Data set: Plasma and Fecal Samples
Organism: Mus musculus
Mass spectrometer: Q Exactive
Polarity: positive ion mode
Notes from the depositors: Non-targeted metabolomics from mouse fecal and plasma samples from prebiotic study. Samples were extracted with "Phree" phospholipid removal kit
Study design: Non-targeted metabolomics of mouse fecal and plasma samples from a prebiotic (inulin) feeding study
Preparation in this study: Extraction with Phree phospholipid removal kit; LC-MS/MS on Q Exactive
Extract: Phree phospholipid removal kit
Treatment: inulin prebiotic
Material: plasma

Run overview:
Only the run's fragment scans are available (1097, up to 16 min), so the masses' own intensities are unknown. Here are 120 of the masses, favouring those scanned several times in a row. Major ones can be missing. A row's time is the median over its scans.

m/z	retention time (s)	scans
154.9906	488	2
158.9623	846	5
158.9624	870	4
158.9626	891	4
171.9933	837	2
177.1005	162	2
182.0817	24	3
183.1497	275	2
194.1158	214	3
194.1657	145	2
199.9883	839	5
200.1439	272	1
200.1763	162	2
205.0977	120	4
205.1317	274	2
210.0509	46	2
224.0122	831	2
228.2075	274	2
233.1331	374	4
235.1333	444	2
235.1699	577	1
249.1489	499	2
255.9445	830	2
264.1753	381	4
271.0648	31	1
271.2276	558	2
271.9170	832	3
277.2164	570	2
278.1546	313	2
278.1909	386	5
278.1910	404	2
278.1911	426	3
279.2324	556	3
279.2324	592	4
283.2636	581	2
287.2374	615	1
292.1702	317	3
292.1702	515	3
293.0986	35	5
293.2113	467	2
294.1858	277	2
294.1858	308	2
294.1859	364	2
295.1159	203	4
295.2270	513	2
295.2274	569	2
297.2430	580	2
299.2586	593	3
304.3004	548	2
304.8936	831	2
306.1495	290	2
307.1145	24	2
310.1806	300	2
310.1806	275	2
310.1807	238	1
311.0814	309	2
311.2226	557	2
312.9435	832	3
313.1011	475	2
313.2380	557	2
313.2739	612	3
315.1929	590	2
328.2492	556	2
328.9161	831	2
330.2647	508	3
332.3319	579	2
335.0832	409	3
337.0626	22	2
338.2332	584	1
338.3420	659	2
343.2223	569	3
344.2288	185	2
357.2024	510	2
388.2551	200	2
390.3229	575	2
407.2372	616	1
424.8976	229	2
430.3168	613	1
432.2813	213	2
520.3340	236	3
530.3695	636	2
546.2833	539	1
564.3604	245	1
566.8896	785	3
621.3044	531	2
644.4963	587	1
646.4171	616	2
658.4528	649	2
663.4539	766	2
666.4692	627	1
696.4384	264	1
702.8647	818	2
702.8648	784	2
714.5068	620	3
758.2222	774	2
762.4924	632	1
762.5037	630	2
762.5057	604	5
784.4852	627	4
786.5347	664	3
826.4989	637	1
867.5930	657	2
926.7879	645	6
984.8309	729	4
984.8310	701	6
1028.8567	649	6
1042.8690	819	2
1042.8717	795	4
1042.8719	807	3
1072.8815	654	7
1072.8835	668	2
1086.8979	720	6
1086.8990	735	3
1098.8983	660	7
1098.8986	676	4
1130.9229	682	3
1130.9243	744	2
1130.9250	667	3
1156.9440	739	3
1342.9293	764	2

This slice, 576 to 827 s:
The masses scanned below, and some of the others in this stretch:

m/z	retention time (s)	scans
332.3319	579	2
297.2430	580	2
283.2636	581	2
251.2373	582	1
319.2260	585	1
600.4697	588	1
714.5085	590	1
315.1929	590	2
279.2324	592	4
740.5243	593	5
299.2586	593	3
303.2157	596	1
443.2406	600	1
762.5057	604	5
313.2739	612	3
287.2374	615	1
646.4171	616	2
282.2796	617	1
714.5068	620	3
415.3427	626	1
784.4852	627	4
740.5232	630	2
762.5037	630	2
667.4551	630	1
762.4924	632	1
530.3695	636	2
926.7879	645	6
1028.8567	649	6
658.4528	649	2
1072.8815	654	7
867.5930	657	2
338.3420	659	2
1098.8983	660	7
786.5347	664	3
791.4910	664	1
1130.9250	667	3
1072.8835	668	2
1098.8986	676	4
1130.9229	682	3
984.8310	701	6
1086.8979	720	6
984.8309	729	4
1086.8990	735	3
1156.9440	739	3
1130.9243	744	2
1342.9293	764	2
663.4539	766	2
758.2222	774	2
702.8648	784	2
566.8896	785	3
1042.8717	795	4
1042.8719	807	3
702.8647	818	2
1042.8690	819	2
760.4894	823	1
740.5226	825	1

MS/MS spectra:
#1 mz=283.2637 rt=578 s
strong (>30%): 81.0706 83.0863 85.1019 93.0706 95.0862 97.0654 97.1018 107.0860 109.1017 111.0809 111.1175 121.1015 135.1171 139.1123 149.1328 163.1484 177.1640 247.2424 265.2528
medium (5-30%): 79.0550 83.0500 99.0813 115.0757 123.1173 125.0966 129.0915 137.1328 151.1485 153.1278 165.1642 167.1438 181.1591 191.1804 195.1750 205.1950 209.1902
Level 3: C18H34O2 | [M+H]+ | FA 18:1 or isomer. The chain is known only by its carbons and double bonds.
Annotated peaks:
  265.2528 C18H33O+ loss of H2O
  247.2424 C18H31+ loss of 2 H2O
  167.1438 C11H19O+
  151.1485 C11H19+
  149.1328 C11H17+
  139.1123 C9H15O+
  137.1328 C10H17+
  135.1171 C10H15+
  125.0966 C8H13O+
  123.1173 C9H15+
  121.1015 C9H13+
  111.1175 C8H15+
  111.0809 C7H11O+
  109.1017 C8H13+
  107.0860 C8H11+
  99.0813 C6H11O+
  97.1018 C7H13+
  97.0654 C6H9O+
  95.0862 C7H11+
  93.0706 C7H9+
  85.1019 C6H13+
  83.0863 C6H11+
  81.0706 C6H9+
  79.0550 C6H7+

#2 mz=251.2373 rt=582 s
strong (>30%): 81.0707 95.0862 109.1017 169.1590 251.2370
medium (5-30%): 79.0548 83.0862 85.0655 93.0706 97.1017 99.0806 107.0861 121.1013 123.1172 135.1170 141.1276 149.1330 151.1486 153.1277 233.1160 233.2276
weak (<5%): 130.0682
Ion formula C17H31O+; adduct and structure open. Confidence 0.99.
Annotated peaks:
  251.2370 precursor
  233.2276 C17H29+ loss of H2O
  169.1590 C11H21O+ loss of C6H10
  153.1277 C10H17O+ loss of C7H14
  151.1486 C11H19+
  149.1330 C11H17+
  141.1276 C9H17O+
  135.1170 C10H15+
  123.1172 C9H15+
  121.1013 C9H13+
  109.1017 C8H13+
  107.0861 C8H11+
  99.0806 C6H11O+
  97.1017 C7H13+
  95.0862 C7H11+
  93.0706 C7H9+
  85.0655 C5H9O+
  83.0862 C6H11+
  81.0707 C6H9+
  79.0548 C6H7+

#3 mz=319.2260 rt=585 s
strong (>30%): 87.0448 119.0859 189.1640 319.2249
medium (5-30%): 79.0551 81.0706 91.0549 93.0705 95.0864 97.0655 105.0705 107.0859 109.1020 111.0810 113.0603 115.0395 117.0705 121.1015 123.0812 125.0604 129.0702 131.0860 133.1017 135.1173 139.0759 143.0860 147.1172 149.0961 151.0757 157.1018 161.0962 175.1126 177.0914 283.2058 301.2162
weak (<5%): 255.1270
Ion formula C18H32NaO3+; adduct and structure open. Another ion of the same compound would help confirm this. Confidence 0.91.
Annotated peaks:
  319.2249 precursor
  189.1640 C14H21+
  175.1126 C12H15O+
  161.0962 C11H13O+
  157.1018 C12H13+
  151.0757 C9H11O2+
  149.0961 C10H13O+
  147.1172 C11H15+
  143.0860 C11H11+
  139.0759 C8H11O2+
  135.1173 C10H15+
  133.1017 C10H13+
  131.0860 C10H11+
  129.0702 C10H9+
  125.0604 C7H9O2+
  123.0812 C8H11O+
  121.1015 C9H13+
  119.0859 C9H11+
  117.0705 C9H9+
  115.0395 C5H7O3+
  113.0603 C6H9O2+
  111.0810 C7H11O+
  109.1020 C8H13+
  107.0859 C8H11+
  105.0705 C8H9+
  97.0655 C6H9O+
  95.0864 C7H11+
  93.0705 C7H9+
  91.0549 C7H7+
  87.0448 C4H7O2+
  81.0706 C6H9+
  79.0551 C6H7+

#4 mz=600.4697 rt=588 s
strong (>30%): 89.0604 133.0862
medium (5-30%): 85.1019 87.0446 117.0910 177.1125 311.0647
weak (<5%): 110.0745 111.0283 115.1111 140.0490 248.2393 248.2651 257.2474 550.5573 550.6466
[M+NH4]+ of C30H62O10. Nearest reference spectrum Polidocanol, CCCCCCCCCCCCOCCOCCOCCOCCOCCOCCOCCOCCOCCO; the fit is partial, so an isomer is as likely. Chain isomers are possible. Class: Organic oxygen compounds > Organooxygen compounds.
Annotated peaks:
  257.2474 C16H33O2+
  177.1125 C8H17O4+
  133.0862 C6H13O3+
  117.0910 C6H13O2+
  89.0604 C4H9O2+
  85.1019 C6H13+

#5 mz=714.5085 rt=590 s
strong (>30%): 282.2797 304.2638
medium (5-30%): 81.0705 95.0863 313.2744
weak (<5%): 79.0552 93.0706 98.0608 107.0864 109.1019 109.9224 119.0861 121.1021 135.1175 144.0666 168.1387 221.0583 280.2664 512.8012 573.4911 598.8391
Ion formula C39H73NO8P+; adduct and structure open. Confidence 0.98. Likely class: Glycerophospholipids.
Annotated peaks:
  313.2744 C19H37O3+
  304.2638 C20H34NO+
  282.2797 C18H36NO+
  95.0863 C7H11+
  81.0705 C6H9+

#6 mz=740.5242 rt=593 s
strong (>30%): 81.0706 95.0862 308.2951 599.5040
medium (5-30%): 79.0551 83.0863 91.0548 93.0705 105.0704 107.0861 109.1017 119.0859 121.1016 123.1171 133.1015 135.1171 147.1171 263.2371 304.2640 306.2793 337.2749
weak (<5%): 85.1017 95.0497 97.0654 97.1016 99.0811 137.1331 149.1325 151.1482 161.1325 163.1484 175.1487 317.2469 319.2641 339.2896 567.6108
phosphatidylethanolamine; PE 36:4; C41H74NO8P; [M+H]+.
Annotated peaks:
  599.5040 C39H67O4+
  337.2749 C21H37O3+
  308.2951 C20H38NO+
  306.2793 C20H36NO+
  304.2640 C20H34NO+
  263.2371 C18H31O+
  147.1171 C11H15+
  135.1171 C10H15+
  133.1015 C10H13+
  123.1171 C9H15+
  121.1016 C9H13+
  119.0859 C9H11+
  109.1017 C8H13+
  107.0861 C8H11+
  105.0704 C8H9+
  95.0862 C7H11+
  93.0705 C7H9+
  91.0548 C7H7+
  83.0863 C6H11+
  81.0706 C6H9+
  79.0551 C6H7+

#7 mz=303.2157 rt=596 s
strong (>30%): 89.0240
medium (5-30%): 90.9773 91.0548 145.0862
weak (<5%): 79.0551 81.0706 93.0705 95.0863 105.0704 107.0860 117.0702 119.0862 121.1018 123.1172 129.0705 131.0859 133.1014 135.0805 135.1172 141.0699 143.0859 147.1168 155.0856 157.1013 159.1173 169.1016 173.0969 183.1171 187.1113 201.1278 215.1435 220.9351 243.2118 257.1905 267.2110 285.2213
Likely formula C16H30O5 ([M+H]+, ion C16H31O5+). Confidence 0.94.
Annotated peaks:
  145.0862 C7H13O3+
  91.0548 C7H7+
  89.0240 C3H5O3+
  81.0706 C6H9+

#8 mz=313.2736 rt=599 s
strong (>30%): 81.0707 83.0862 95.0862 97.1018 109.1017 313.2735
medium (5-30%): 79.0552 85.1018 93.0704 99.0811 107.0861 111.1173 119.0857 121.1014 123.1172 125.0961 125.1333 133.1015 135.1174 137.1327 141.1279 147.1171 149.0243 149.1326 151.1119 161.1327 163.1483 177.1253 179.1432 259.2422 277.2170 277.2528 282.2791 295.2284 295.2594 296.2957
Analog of FA 18:2;O; mass difference +16.0313, +CH4. Ion C19H37O3+, neutral C19H36O3. The formula is firmer than the structure.
Annotated peaks:
  313.2735 precursor
  277.2528 C19H33O+ loss of 2 H2O
  259.2422 C19H31+ loss of 3 H2O
  163.1483 C12H19+
  161.1327 C12H17+
  151.1119 C10H15O+
  149.1326 C11H17+
  147.1171 C11H15+
  141.1279 C9H17O+
  137.1327 C10H17+
  135.1174 C10H15+
  133.1015 C10H13+
  125.1333 C9H17+
  125.0961 C8H13O+
  123.1172 C9H15+
  121.1014 C9H13+
  119.0857 C9H11+
  111.1173 C8H15+
  109.1017 C8H13+
  107.0861 C8H11+
  99.0811 C6H11O+
  97.1018 C7H13+
  95.0862 C7H11+
  93.0704 C7H9+
  85.1018 C6H13+
  83.0862 C6H11+
  81.0707 C6H9+
  79.0552 C6H7+

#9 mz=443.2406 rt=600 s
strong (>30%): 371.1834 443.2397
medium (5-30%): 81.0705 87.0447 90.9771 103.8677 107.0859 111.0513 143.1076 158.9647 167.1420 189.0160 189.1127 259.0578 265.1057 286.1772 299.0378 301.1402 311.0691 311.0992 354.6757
Likely formula C24H36O6 ([M+Na]+, ion C24H36NaO6+). Confidence 0.88. Likely class: Benzene and substituted derivatives.
Annotated peaks:
  443.2397 precursor
  371.1834 C20H28NaO5+ loss of C4H8O
  265.1057 C12H18NaO5+
  259.0578 C12H12NaO5+
  189.1127 C9H17O4+
  189.0160 C8H6NaO4+
  167.1420 C9H20NaO+
  143.1076 C8H15O2+
  107.0859 C8H11+
  87.0447 C4H7O2+
  81.0705 C6H9+

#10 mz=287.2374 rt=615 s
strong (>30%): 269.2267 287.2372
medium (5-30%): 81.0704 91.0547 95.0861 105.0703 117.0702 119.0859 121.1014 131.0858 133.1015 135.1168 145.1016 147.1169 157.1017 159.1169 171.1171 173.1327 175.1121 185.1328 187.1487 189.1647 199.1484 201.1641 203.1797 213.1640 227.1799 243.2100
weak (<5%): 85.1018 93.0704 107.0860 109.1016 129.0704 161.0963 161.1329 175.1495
Ion formula C20H31O+; adduct and structure open. Confidence 1.00.
Annotated peaks:
  287.2372 precursor
  269.2267 C20H29+ loss of H2O
  227.1799 C17H23+ loss of C3H8O
  213.1640 C16H21+ loss of C4H10O
  203.1797 C15H23+ loss of C5H8O
  201.1641 C15H21+ loss of C5H10O
  199.1484 C15H19+ loss of C5H12O
  189.1647 C14H21+ loss of C6H10O
  187.1487 C14H19+
  185.1328 C14H17+
  175.1495 C13H19+
  175.1121 C12H15O+
  173.1327 C13H17+
  171.1171 C13H15+
  161.1329 C12H17+
  161.0963 C11H13O+
  159.1169 C12H15+
  157.1017 C12H13+
  147.1169 C11H15+
  145.1016 C11H13+
  135.1168 C10H15+
  133.1015 C10H13+
  131.0858 C10H11+
  129.0704 C10H9+
  121.1014 C9H13+
  119.0859 C9H11+
  117.0702 C9H9+
  109.1016 C8H13+
  107.0860 C8H11+
  105.0703 C8H9+
  95.0861 C7H11+
  93.0704 C7H9+
  91.0547 C7H7+
  85.1018 C6H13+
  81.0704 C6H9+

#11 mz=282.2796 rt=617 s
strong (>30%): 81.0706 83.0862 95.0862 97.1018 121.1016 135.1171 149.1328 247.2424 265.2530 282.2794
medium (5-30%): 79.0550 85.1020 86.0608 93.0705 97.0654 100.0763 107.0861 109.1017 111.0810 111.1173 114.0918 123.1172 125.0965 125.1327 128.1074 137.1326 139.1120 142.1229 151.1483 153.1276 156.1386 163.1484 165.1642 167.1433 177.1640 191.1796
Ion formula C18H36NO+; adduct and structure open. Confidence 1.00.
Annotated peaks:
  282.2794 precursor
  265.2530 C18H33O+ loss of NH3
  247.2424 C18H31+ loss of H2O + NH3
  167.1433 C11H19O+
  165.1642 C12H21+
  156.1386 C9H18NO+
  153.1276 C10H17O+
  151.1483 C11H19+
  149.1328 C11H17+
  142.1229 C8H16NO+
  139.1120 C9H15O+
  137.1326 C10H17+
  135.1171 C10H15+
  128.1074 C7H14NO+
  125.1327 C9H17+
  125.0965 C8H13O+
  123.1172 C9H15+
  121.1016 C9H13+
  114.0918 C6H12NO+
  111.1173 C8H15+
  111.0810 C7H11O+
  109.1017 C8H13+
  107.0861 C8H11+
  100.0763 C5H10NO+
  97.1018 C7H13+
  97.0654 C6H9O+
  95.0862 C7H11+
  93.0705 C7H9+
  86.0608 C4H8NO+
  85.1020 C6H13+
  83.0862 C6H11+
  81.0706 C6H9+
  79.0550 C6H7+

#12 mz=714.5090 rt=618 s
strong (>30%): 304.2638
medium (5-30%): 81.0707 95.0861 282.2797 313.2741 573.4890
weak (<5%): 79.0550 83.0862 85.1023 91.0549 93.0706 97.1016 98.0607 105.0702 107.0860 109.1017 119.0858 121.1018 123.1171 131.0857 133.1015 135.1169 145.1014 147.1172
Likely formula C39H72NO8P ([M+H]+, ion C39H73NO8P+). Confidence 0.98. Likely class: Glycerophospholipids.
Annotated peaks:
  573.4890 C37H65O4+
  313.2741 C19H37O3+
  304.2638 C20H34NO+
  282.2797 C18H36NO+
  109.1017 C8H13+
  95.0861 C7H11+
  81.0707 C6H9+

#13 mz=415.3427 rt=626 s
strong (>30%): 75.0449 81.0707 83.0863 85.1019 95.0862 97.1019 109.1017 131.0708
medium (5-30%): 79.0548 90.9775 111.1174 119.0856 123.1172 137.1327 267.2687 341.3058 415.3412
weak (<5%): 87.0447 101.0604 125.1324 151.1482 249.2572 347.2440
Ion formula C24H47O5+; adduct and structure open. Confidence 0.96.
Annotated peaks:
  415.3412 precursor
  341.3058 C21H41O3+ loss of C3H6O2
  267.2687 C18H35O+
  151.1482 C11H19+
  137.1327 C10H17+
  131.0708 C6H11O3+
  125.1324 C9H17+
  123.1172 C9H15+
  119.0856 C9H11+
  111.1174 C8H15+
  109.1017 C8H13+
  97.1019 C7H13+
  95.0862 C7H11+
  87.0447 C4H7O2+
  85.1019 C6H13+
  83.0863 C6H11+
  81.0707 C6H9+
  79.0548 C6H7+
  75.0449 C3H7O2+

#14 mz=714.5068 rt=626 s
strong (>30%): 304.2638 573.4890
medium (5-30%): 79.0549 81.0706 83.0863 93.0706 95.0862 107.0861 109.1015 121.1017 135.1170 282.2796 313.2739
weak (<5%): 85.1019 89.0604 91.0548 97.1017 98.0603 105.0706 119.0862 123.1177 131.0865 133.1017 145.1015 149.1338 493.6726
phosphatidylethanolamine; PE 34:3; C39H72NO8P; [M+H]+. Only the total of carbons and double bonds is known.
Annotated peaks:
  573.4890 C37H65O4+
  313.2739 C19H37O3+
  304.2638 C20H34NO+
  282.2796 C18H36NO+
  135.1170 C10H15+
  121.1017 C9H13+
  109.1015 C8H13+
  107.0861 C8H11+
  97.1017 C7H13+
  95.0862 C7H11+
  93.0706 C7H9+
  85.1019 C6H13+
  83.0863 C6H11+
  81.0706 C6H9+
  79.0549 C6H7+

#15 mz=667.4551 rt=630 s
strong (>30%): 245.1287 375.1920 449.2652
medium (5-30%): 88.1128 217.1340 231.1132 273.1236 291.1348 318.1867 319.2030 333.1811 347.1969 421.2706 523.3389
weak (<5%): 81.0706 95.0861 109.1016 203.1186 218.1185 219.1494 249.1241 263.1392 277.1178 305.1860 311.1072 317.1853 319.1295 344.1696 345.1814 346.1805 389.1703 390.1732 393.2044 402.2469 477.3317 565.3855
Ranked ion formulas (unconfirmed): C36H63N2O9+, score 0.22. Low-mass fragments fit 88.1128 C5H14N+.

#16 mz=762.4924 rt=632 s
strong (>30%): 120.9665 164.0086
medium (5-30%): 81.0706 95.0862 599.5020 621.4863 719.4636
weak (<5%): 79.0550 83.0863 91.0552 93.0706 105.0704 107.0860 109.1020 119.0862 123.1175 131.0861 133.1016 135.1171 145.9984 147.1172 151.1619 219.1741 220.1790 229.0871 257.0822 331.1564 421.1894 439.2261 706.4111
Low-mass fragments fit 95.0862 C7H11+, 81.0706 C6H9+.

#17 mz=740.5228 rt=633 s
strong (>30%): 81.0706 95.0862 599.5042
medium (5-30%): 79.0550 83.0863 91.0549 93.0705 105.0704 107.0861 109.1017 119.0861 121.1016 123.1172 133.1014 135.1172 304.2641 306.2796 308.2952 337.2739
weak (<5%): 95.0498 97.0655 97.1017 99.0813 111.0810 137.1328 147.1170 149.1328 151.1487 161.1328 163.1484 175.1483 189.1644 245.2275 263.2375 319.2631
Fragments are those of a phosphatidylethanolamine. Mass fits PE 36:4, C41H74NO8P, as [M+H]+.
Annotated peaks:
  599.5042 C39H67O4+
  337.2739 C21H37O3+
  308.2952 C20H38NO+
  306.2796 C20H36NO+
  304.2641 C20H34NO+
  263.2375 C18H31O+
  135.1172 C10H15+
  133.1014 C10H13+
  123.1172 C9H15+
  121.1016 C9H13+
  119.0861 C9H11+
  109.1017 C8H13+
  107.0861 C8H11+
  105.0704 C8H9+
  95.0862 C7H11+
  93.0705 C7H9+
  91.0549 C7H7+
  83.0863 C6H11+
  81.0706 C6H9+
  79.0550 C6H7+

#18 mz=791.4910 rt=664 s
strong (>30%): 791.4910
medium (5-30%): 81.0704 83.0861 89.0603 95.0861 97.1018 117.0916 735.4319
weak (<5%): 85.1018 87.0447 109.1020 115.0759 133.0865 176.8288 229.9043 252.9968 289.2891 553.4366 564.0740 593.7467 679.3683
Low-mass fragments fit 133.0865 C6H13O3+, 117.0916 C6H13O2+, 115.0759 C6H11O2+, 109.1020 C8H13+, 97.1018 C7H13+, 95.0861 C7H11+, 89.0603 C4H9O2+, 87.0447 C4H7O2+, 85.1018 C6H13+, 83.0861 C6H11+, 81.0704 C6H9+.

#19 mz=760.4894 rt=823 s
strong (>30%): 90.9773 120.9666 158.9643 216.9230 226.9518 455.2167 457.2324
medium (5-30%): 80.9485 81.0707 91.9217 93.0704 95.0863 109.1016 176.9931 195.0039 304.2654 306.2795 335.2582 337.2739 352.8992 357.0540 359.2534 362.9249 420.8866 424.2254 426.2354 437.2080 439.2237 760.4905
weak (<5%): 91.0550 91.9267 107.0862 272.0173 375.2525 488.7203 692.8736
Tentative composition C41H72NNaO8P+. Confidence 0.61. Likely class: Glycerophospholipids.
Annotated peaks:
  760.4905 precursor
  457.2324 C21H39NaO7P+
  455.2167 C21H37NaO7P+
  439.2237 C21H37NaO6P+
  437.2080 C21H35NaO6P+
  424.2254 C22H35NO5P+
  375.2525 C21H36NaO4+
  337.2739 C21H37O3+
  335.2582 C21H35O3+
  306.2795 C20H36NO+
  304.2654 C20H34NO+
  195.0039 C3H9NaO6P+
  176.9931 C3H7NaO5P+
  109.1016 C8H13+
  107.0862 C8H11+
  95.0863 C7H11+
  93.0704 C7H9+
  91.0550 C7H7+
  81.0707 C6H9+

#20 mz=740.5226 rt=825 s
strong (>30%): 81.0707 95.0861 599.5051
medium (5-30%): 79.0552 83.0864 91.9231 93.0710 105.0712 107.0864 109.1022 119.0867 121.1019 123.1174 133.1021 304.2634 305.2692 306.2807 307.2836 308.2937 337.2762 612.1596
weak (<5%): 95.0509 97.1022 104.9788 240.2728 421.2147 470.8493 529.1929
Level 3: PE 36:4 | C41H74NO8P | [M+H]+.
Annotated peaks:
  599.5051 C39H67O4+
  306.2807 C20H36NO+
  304.2634 C20H34NO+
  133.1021 C10H13+
  123.1174 C9H15+
  121.1019 C9H13+
  119.0867 C9H11+
  109.1022 C8H13+
  107.0864 C8H11+
  105.0712 C8H9+
  97.1022 C7H13+
  95.0861 C7H11+
  93.0710 C7H9+
  83.0864 C6H11+
  81.0707 C6H9+
  79.0552 C6H7+

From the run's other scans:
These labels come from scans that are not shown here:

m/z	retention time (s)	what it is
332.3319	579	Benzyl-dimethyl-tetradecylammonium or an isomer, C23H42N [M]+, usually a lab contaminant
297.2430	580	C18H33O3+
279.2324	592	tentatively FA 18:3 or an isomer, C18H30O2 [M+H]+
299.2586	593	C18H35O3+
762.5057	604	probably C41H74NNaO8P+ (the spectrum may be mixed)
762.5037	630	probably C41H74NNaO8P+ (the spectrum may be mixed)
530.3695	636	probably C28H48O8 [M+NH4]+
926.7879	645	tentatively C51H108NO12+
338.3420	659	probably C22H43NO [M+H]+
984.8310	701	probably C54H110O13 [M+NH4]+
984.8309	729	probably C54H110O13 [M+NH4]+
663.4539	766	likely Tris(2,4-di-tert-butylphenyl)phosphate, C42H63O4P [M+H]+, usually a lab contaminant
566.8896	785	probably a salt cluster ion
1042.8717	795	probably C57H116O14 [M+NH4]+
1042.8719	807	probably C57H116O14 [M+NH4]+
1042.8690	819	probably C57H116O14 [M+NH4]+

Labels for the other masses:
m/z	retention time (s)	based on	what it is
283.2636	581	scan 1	tentatively FA 18:1 or an isomer, C18H34O2 [M+H]+
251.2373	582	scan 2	C17H31O+
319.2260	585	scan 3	probably C18H32NaO3+
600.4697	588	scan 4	tentatively Polidocanol or an isomer, C30H62O10 [M+NH4]+, usually a lab contaminant
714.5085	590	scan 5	C39H73NO8P+
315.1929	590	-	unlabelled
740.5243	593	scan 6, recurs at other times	PE 36:4, C41H74NO8P [M+H]+ (perhaps background, or a peak's tail)
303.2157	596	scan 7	probably C16H30O5 [M+H]+
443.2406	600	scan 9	probably C24H36O6 [M+Na]+
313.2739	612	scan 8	C19H37O3+
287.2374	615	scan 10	C20H31O+
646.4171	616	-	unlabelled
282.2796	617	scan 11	C18H36NO+
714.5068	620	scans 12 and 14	PE 34:3, C39H72NO8P [M+H]+
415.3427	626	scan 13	C24H47O5+
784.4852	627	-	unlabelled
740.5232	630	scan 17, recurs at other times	PE 36:4, C41H74NO8P [M+H]+ (perhaps background, or a peak's tail)
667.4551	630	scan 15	unlabelled
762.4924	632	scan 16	unlabelled
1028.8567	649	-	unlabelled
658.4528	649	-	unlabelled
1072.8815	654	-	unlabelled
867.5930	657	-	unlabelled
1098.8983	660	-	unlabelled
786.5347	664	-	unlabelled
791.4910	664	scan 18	unlabelled
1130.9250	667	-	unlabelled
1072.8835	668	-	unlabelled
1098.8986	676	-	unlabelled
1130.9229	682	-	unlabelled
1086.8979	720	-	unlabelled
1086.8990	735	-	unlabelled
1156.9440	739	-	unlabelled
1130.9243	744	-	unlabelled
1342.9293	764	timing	probably [2M+NH4]+ of the molecule that gives 663.4539 (likely Tris(2,4-di-tert-butylphenyl)phosphate), usually a lab contaminant
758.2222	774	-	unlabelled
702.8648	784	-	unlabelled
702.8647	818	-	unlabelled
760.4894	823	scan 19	tentatively C41H72NNaO8P+
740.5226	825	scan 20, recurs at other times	PE 36:4, C41H74NO8P [M+H]+ (perhaps background, or a peak's tail)

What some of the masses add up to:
- At 766 s, 2 masses probably come from one molecule, likely Tris(2,4-di-tert-butylphenyl)phosphate (C42H63O4P), usually a lab contaminant: 663.4539 [M+H]+ and 1342.9293 [2M+NH4]+.